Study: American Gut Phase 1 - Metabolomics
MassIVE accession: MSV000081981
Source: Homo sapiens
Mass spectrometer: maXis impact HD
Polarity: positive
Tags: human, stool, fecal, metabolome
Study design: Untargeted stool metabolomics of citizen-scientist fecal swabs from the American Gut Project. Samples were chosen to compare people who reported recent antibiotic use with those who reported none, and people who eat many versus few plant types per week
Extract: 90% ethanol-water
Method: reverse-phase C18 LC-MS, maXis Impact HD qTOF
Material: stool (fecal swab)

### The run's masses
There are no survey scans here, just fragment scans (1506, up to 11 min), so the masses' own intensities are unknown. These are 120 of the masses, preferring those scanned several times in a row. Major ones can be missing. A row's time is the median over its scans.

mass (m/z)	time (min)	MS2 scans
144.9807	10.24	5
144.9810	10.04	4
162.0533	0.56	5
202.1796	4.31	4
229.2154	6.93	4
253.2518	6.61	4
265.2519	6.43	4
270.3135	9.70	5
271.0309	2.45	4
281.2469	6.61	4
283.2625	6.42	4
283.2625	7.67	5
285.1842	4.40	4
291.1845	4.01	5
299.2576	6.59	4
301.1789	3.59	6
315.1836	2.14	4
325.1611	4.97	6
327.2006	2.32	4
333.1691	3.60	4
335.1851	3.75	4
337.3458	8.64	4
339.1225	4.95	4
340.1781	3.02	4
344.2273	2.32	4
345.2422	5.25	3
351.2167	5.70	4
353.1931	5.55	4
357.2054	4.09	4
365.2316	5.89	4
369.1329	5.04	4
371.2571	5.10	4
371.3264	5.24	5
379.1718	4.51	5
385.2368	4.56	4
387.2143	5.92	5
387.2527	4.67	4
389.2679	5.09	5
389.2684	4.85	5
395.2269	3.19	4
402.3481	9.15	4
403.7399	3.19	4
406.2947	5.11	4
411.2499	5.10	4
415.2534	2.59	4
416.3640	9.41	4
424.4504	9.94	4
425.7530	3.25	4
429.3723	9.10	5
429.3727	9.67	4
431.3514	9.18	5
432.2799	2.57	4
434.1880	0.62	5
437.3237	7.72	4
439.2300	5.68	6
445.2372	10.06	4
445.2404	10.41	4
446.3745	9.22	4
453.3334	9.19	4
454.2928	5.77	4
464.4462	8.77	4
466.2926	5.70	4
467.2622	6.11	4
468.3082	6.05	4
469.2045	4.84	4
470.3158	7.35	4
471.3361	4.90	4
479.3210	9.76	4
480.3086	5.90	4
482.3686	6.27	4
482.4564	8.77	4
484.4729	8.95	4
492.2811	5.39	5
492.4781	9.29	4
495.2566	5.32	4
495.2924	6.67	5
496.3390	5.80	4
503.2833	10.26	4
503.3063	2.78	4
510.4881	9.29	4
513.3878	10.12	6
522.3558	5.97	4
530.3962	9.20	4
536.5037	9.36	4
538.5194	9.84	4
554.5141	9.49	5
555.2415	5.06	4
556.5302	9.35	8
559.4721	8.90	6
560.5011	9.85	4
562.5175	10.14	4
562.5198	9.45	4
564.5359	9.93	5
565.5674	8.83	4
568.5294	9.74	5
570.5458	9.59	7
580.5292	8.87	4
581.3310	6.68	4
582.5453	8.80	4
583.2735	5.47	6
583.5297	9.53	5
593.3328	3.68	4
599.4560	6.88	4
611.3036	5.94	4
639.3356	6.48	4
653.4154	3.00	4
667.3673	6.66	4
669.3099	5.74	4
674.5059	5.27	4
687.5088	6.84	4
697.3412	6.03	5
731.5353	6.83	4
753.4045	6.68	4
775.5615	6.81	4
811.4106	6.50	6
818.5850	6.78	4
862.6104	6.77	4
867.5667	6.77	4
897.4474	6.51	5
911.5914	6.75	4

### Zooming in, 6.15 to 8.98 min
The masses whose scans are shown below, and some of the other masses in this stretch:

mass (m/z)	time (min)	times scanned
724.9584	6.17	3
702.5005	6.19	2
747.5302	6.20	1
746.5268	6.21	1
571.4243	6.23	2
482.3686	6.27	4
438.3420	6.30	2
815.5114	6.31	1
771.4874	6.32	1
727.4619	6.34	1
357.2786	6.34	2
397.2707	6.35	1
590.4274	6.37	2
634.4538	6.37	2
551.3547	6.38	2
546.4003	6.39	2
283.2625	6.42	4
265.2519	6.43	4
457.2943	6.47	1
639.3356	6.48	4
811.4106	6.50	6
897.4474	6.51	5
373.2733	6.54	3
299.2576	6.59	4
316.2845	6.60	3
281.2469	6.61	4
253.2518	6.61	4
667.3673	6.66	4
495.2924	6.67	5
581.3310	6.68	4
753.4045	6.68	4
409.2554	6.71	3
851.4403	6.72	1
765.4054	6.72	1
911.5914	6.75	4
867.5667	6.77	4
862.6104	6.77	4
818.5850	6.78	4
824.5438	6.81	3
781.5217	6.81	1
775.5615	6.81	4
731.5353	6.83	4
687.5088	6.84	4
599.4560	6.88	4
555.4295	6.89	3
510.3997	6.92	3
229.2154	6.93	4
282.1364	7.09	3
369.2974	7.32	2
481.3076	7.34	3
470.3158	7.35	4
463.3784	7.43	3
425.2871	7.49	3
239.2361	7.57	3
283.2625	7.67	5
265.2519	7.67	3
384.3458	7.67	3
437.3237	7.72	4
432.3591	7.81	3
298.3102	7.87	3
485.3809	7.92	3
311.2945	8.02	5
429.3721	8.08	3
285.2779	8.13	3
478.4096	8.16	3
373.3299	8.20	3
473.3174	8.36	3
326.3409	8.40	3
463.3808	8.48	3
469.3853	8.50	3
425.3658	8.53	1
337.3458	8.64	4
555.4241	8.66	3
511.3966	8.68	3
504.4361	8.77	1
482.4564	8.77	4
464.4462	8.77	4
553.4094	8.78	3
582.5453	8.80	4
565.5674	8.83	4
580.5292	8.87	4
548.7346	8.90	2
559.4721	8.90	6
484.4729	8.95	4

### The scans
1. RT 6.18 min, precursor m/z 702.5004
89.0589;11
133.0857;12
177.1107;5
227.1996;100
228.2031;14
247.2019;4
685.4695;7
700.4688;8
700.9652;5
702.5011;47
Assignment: Likely CCCCCCCCCCCC(=O)OCCOCCOCCOCCOCCOCCOCCOCCOCCOCCOCCO or a close isomer (C34H68O13, [M+NH4]+). Likely class: Fatty Acyls.
Fragment ions:
  702.5011 C34H72NO13+ precursor
  685.4695 C34H69O13+ loss of NH3
  227.1996 C14H27O2+
  177.1107 C8H17O4+
  133.0857 C6H13O3+
  89.0589 C4H9O2+

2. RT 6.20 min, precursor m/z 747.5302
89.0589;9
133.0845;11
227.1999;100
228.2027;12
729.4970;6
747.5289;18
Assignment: Tentatively CCCCCCCCCCCC(=O)OCCOCCOCCOCCOCCOCCOCCOCCOCCOCCOCCOCCO or a related isomer (C36H72O14, [M+NH4]+). The selected precursor is its M+1 isotope peak.

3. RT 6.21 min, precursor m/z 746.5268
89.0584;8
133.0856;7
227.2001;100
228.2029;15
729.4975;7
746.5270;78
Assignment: Likely CCCCCCCCCCCC(=O)OCCOCCOCCOCCOCCOCCOCCOCCOCCOCCOCCOCCO or a close isomer (C36H72O14, [M+NH4]+).
Fragment ions:
  746.5270 C36H76NO14+ precursor
  729.4975 C36H73O14+ loss of NH3
  227.2001 C14H27O2+
  133.0856 C6H13O3+
  89.0584 C4H9O2+

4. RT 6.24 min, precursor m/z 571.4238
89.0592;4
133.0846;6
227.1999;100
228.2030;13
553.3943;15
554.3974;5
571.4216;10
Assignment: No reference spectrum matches. Ranked ion formulas (unconfirmed): C30H59N4O4S+, score 0.15.

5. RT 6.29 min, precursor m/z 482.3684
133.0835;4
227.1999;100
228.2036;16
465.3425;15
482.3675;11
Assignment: Likely CCCCCCCCCCCC(=O)OCCOCCOCCOCCOCCOCCO or a close isomer (C24H48O8, [M+NH4]+).
Fragment ions:
  482.3675 C24H52NO8+ precursor
  465.3425 C24H49O8+ loss of NH3
  227.1999 C14H27O2+

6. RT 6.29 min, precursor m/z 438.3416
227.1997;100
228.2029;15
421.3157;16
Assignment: Likely CCCCCCCCCCCC(=O)OCCOCCOCCOCCOCCO or a close isomer (C22H44O7, [M+NH4]+).
Fragment ions:
  421.3157 C22H45O7+ loss of NH3
  227.1997 C14H27O2+

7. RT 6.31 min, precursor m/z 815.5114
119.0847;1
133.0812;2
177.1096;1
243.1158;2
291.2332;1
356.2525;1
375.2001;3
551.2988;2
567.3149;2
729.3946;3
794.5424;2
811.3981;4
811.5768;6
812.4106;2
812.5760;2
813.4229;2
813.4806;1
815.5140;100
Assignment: Best ion formula, uncertain: C41H76NaO14+. This ion alone may not settle the call.

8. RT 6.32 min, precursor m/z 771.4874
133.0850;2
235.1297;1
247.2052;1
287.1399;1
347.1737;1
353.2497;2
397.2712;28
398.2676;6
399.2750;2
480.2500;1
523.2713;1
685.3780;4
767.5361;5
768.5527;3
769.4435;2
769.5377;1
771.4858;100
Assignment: [M+Na]+ of C39H72O13; best candidate, uncertain: CCCCCCCCCc1ccc(OCCOCCOCCOCCOCCOCCOCCOCCOCCOCCOCCOCCO)cc1. This ion alone may not settle the call.
Fragment ions:
  771.4858 C39H72NaO13+ precursor
  685.3780 C33H58NaO13+ loss of C6H14
  247.2052 C17H27O+
  235.1297 C12H20NaO3+
  133.0850 C6H13O3+

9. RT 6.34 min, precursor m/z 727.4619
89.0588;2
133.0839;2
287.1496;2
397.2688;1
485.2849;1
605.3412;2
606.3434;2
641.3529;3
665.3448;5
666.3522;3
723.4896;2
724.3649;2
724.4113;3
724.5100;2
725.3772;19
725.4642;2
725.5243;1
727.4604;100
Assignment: Best ion formula, uncertain: C37H68NaO12+. This ion alone may not settle the call.

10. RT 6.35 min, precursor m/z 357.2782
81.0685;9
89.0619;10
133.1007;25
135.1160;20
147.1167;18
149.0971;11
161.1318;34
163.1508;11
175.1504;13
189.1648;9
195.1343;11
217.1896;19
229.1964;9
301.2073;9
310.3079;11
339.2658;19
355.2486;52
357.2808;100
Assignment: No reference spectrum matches. Formula: undetermined. Losses from the precursor: H2O to 339.2658. Small ions: 161.1318 C12H17+, 147.1167 C11H15+, 135.1160 C10H15+, 133.1007 C10H13+.

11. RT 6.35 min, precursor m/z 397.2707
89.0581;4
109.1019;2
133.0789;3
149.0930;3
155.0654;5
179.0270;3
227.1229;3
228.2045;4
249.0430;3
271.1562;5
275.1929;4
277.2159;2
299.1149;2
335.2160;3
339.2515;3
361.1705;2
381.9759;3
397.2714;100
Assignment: Best ion formula, uncertain: C19H42O6P+. A better scan would help confirm this.

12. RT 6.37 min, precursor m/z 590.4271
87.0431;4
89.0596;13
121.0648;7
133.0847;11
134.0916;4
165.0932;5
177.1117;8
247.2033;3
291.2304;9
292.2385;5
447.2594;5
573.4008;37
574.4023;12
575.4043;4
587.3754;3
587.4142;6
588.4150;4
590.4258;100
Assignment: Likely formula C31H56O9 ([M+NH4]+, ion C31H60NO9+).

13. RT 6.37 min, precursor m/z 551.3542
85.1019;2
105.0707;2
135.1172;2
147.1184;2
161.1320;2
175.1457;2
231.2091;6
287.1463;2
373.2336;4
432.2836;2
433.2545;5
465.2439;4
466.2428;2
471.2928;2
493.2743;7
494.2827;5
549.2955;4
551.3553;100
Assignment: Best ion formula, uncertain: C31H51O8+. A better scan would help confirm this.

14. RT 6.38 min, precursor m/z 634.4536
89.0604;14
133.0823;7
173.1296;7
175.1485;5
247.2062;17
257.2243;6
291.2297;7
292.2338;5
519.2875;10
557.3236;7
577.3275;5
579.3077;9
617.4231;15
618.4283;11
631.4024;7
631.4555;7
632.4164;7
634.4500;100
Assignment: Best ion formula, uncertain: C33H64NO10+.

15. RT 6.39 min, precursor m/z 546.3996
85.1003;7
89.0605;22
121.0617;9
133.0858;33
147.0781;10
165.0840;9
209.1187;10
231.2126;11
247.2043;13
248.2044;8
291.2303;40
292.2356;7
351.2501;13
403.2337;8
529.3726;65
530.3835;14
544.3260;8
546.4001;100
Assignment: Likely formula C29H52O8 ([M+NH4]+, ion C29H56NO8+).
Structure candidates for C29H52O8 [M+NH4]+, most likely first:
  0.21 CCCCCCC(C)(C)c1ccc(OCCOCCOCCOCCOCCOCCOCCO)cc1
  0.12 CCCCCCCCCc1ccc(OCCOCCOCCOCCOCCOCCOCCO)cc1
  0.67 something else
Fragment ions:
  546.4001 C29H56NO8+ precursor
  529.3726 C29H53O8+ loss of NH3
  291.2303 C19H31O2+
  247.2043 C17H27O+
  209.1187 C15H15N+•
  85.1003 C6H13+

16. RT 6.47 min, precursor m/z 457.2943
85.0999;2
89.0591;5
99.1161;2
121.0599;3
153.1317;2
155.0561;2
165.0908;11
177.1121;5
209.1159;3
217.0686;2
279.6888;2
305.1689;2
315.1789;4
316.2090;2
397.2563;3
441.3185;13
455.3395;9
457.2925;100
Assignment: Best ion formula, uncertain: C28H41O5+.

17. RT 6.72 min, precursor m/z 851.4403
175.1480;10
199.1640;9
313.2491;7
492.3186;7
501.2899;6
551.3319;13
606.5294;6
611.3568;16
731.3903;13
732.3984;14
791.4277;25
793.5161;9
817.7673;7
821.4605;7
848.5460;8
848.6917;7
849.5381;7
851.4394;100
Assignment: Best ion formula, uncertain: C42H68NaO16+. A better scan would help confirm this.

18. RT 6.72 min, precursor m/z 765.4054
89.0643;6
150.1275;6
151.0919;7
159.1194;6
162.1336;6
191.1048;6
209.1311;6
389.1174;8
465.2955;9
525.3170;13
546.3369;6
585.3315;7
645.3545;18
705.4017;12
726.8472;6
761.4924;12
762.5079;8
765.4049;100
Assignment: Best ion formula, uncertain: C38H62NaO14+. A better scan would help confirm this.

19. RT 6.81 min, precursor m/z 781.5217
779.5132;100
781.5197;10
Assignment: Best ion formula, uncertain: C38H78NaO14+. This ion alone may not settle the call.

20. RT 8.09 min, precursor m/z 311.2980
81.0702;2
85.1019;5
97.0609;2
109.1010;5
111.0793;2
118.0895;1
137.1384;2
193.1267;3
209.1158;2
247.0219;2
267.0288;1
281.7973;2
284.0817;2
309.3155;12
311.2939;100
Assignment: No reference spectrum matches. Formula: undetermined. Small ions: 109.1010 C8H13+, 81.0702 C6H9+.

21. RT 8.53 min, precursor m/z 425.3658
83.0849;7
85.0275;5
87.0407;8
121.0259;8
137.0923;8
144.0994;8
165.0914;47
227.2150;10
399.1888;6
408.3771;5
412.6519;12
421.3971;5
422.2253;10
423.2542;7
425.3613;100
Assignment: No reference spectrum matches. Formula: undetermined. Small ions: 85.0275 C4H5O2+, 83.0849 C6H11+.

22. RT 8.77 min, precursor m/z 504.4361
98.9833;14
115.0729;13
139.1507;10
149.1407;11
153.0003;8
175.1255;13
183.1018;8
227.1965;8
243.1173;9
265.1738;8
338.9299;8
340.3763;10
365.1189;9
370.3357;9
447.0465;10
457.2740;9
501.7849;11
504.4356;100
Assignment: Ion formula C30H59NNaO3+; adduct and structure open. This ion alone may not settle the call.

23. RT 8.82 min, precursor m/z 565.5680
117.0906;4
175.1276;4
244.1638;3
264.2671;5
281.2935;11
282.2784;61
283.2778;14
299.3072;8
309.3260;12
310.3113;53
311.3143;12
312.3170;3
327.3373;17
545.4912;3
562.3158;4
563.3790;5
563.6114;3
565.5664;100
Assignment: Likely N-[2-(hexadecanoylamino)ethyl]octadecanamide, CCCCCCCCCCCCCCCCCC(=O)NCCNC(=O)CCCCCCCCCCCCCCC or a close isomer (C36H72N2O2, [M+H]+). A better scan would help confirm this.
Fragment ions:
  565.5664 C36H73N2O2+ precursor
  327.3373 C20H43N2O+
  309.3260 C20H41N2+
  282.2784 C18H36NO+
  281.2935 C18H37N2+
  264.2671 C18H34N+
  117.0906 C6H13O2+

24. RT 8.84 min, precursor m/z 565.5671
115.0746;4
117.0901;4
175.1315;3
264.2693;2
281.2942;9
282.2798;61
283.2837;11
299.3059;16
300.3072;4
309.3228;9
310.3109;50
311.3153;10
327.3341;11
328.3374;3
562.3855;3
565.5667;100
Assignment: Best ion formula, uncertain: C36H73N2O2+. A better scan would help confirm this.

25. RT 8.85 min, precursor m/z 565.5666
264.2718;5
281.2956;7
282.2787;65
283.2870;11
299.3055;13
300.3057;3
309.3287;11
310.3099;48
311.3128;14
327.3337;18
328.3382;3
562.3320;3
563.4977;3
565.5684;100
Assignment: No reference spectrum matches. Ranked ion formulas (unconfirmed): C36H73N2O2+, score 0.44.

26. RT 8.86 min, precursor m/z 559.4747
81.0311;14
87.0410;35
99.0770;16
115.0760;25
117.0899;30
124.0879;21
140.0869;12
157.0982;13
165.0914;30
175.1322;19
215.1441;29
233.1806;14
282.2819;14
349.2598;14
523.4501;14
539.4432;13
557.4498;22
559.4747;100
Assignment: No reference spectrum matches. Formula: undetermined.

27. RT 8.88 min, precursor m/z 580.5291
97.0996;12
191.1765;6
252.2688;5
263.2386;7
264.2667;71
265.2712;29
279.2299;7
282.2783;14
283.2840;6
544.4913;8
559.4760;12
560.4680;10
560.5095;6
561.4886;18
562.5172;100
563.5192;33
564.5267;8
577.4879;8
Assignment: Likely formula C36H69NO4 ([M+H]+, ion C36H70NO4+). Likely class: Sphingolipids.
Fragment ions:
  562.5172 C36H68NO3+ loss of H2O
  282.2783 C18H36NO+
  279.2299 C18H31O2+
  264.2667 C18H34N+
  252.2688 C17H34N+

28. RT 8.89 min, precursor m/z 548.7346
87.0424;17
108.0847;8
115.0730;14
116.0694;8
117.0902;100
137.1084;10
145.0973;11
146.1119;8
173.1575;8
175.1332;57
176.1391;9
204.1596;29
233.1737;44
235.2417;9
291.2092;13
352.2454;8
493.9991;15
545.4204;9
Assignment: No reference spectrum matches. Formula: undetermined. Small ions: 116.0694 C5H10NO2+.

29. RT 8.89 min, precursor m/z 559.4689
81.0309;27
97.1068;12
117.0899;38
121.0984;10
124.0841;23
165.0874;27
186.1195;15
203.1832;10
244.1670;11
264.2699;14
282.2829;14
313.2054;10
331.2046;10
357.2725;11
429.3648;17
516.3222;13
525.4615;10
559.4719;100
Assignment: Best ion formula, uncertain: C36H63O4+. A better scan would help confirm this.

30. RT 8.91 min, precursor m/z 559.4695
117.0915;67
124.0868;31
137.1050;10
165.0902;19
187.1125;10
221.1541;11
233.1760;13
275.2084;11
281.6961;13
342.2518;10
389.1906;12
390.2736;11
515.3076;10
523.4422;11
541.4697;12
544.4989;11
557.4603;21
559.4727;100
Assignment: Best ion formula, uncertain: C36H63O4+. A better scan would help confirm this.

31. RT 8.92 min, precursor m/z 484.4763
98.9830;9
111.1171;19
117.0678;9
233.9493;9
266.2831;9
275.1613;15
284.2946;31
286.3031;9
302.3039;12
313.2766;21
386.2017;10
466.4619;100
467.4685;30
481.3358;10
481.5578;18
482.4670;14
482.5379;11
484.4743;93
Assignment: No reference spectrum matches. Formula: undetermined. Small ions: 111.1171 C8H15+.

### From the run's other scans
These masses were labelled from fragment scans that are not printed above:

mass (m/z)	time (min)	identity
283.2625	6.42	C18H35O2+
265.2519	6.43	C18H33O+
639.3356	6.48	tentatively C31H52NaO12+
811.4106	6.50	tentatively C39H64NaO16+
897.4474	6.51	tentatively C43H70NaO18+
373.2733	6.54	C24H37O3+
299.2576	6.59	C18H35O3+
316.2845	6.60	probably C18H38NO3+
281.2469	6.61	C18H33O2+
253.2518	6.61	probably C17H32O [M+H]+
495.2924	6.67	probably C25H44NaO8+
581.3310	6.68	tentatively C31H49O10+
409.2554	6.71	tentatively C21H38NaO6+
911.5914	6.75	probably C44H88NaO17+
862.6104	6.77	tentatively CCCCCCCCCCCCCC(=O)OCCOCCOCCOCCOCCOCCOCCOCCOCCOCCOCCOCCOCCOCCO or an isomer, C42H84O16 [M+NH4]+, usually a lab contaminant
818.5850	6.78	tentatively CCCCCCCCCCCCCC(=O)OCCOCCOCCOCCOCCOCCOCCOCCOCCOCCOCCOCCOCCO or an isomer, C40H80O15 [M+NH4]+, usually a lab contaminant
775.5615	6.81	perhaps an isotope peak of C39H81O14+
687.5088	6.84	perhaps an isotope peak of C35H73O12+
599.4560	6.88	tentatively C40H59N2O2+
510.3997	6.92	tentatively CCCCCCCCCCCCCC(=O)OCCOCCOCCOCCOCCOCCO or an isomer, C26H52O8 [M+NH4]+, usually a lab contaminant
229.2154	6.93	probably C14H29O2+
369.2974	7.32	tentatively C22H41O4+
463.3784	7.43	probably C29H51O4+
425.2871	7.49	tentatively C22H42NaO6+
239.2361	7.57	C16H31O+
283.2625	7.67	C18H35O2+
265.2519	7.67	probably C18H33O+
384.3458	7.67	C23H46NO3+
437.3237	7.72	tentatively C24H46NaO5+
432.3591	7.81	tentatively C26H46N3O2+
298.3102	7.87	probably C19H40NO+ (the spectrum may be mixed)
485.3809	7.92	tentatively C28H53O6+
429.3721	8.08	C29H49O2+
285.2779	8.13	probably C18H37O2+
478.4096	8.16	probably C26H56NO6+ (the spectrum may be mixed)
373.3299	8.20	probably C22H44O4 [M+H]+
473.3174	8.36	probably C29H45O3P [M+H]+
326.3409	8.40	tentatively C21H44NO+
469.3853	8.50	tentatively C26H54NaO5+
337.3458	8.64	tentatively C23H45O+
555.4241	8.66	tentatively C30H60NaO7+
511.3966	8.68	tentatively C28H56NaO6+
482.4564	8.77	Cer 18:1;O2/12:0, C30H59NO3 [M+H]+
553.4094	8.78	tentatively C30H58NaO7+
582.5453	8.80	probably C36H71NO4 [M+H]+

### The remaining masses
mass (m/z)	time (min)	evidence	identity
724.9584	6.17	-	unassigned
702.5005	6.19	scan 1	likely CCCCCCCCCCCC(=O)OCCOCCOCCOCCOCCOCCOCCOCCOCCOCCOCCO or an isomer, C34H68O13 [M+NH4]+, usually a lab contaminant
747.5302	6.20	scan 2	perhaps an isotope peak of C36H76NO14+, in a PEG-type series, so probably a contaminant
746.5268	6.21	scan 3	likely CCCCCCCCCCCC(=O)OCCOCCOCCOCCOCCOCCOCCOCCOCCOCCOCCOCCO or an isomer, C36H72O14 [M+NH4]+, usually a lab contaminant
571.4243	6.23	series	probably a PEG-type polymer or detergent, in a series 44.026 Da apart in neutral mass
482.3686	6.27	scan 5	likely CCCCCCCCCCCC(=O)OCCOCCOCCOCCOCCOCCO or an isomer, C24H48O8 [M+NH4]+, usually a lab contaminant
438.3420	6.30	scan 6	likely CCCCCCCCCCCC(=O)OCCOCCOCCOCCOCCO or an isomer, C22H44O7 [M+NH4]+, usually a lab contaminant
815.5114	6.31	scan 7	tentatively C41H76NaO14+
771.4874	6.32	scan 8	tentatively CCCCCCCCCc1ccc(OCCOCCOCCOCCOCCOCCOCCOCCOCCOCCOCCOCCO)cc1, C39H72O13 [M+Na]+, usually a lab contaminant
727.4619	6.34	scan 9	tentatively C37H68NaO12+
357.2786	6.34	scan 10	unassigned
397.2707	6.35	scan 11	tentatively C19H42O6P+
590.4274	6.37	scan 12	probably C31H56O9 [M+NH4]+
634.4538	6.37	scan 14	tentatively C33H64NO10+
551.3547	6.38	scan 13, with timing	tentatively C31H51O8+, though it may just be [M+Na]+ of the molecule that gives 546.4003 (C29H52O8)
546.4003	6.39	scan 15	probably C29H52O8 [M+NH4]+
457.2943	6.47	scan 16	tentatively C28H41O5+
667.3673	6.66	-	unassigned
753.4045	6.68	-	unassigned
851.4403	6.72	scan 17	tentatively C42H68NaO16+
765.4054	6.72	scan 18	tentatively C38H62NaO14+
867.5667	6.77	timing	probably [M+Na]+ of the molecule that gives 862.6104 (C42H84O16), usually a lab contaminant
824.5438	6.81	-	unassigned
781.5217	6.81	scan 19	tentatively C38H78NaO14+
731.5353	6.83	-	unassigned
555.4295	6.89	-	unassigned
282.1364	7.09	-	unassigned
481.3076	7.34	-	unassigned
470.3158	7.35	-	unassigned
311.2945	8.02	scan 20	unassigned
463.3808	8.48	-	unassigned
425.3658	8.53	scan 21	unassigned
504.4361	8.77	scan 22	probably C30H59NNaO3+
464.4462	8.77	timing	probably [M+H-H2O]+ of the molecule that gives 482.4564 (Cer 18:1;O2/12:0)
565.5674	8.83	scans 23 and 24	likely N-[2-(hexadecanoylamino)ethyl]octadecanamide or an isomer, C36H72N2O2 [M+H]+, usually a lab contaminant
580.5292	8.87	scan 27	probably C36H69NO4 [M+H]+
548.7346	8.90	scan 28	unassigned
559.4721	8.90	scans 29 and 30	tentatively C36H63O4+
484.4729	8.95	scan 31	unassigned

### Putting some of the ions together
- At 6.77 min, 2 masses probably come from one molecule, tentatively CCCCCCCCCCCCCC(=O)OCCOCCOCCOCCOCCOCCOCCOCCOCCOCCOCCOCCOCCOCCO or an isomer (C42H84O16), usually a lab contaminant: 862.6104 [M+NH4]+ and 867.5667 [M+Na]+.
- At 8.77 min, 2 masses probably come from one molecule, Cer 18:1;O2/12:0 (C30H59NO3): 482.4564 [M+H]+ and 464.4462 [M+H-H2O]+.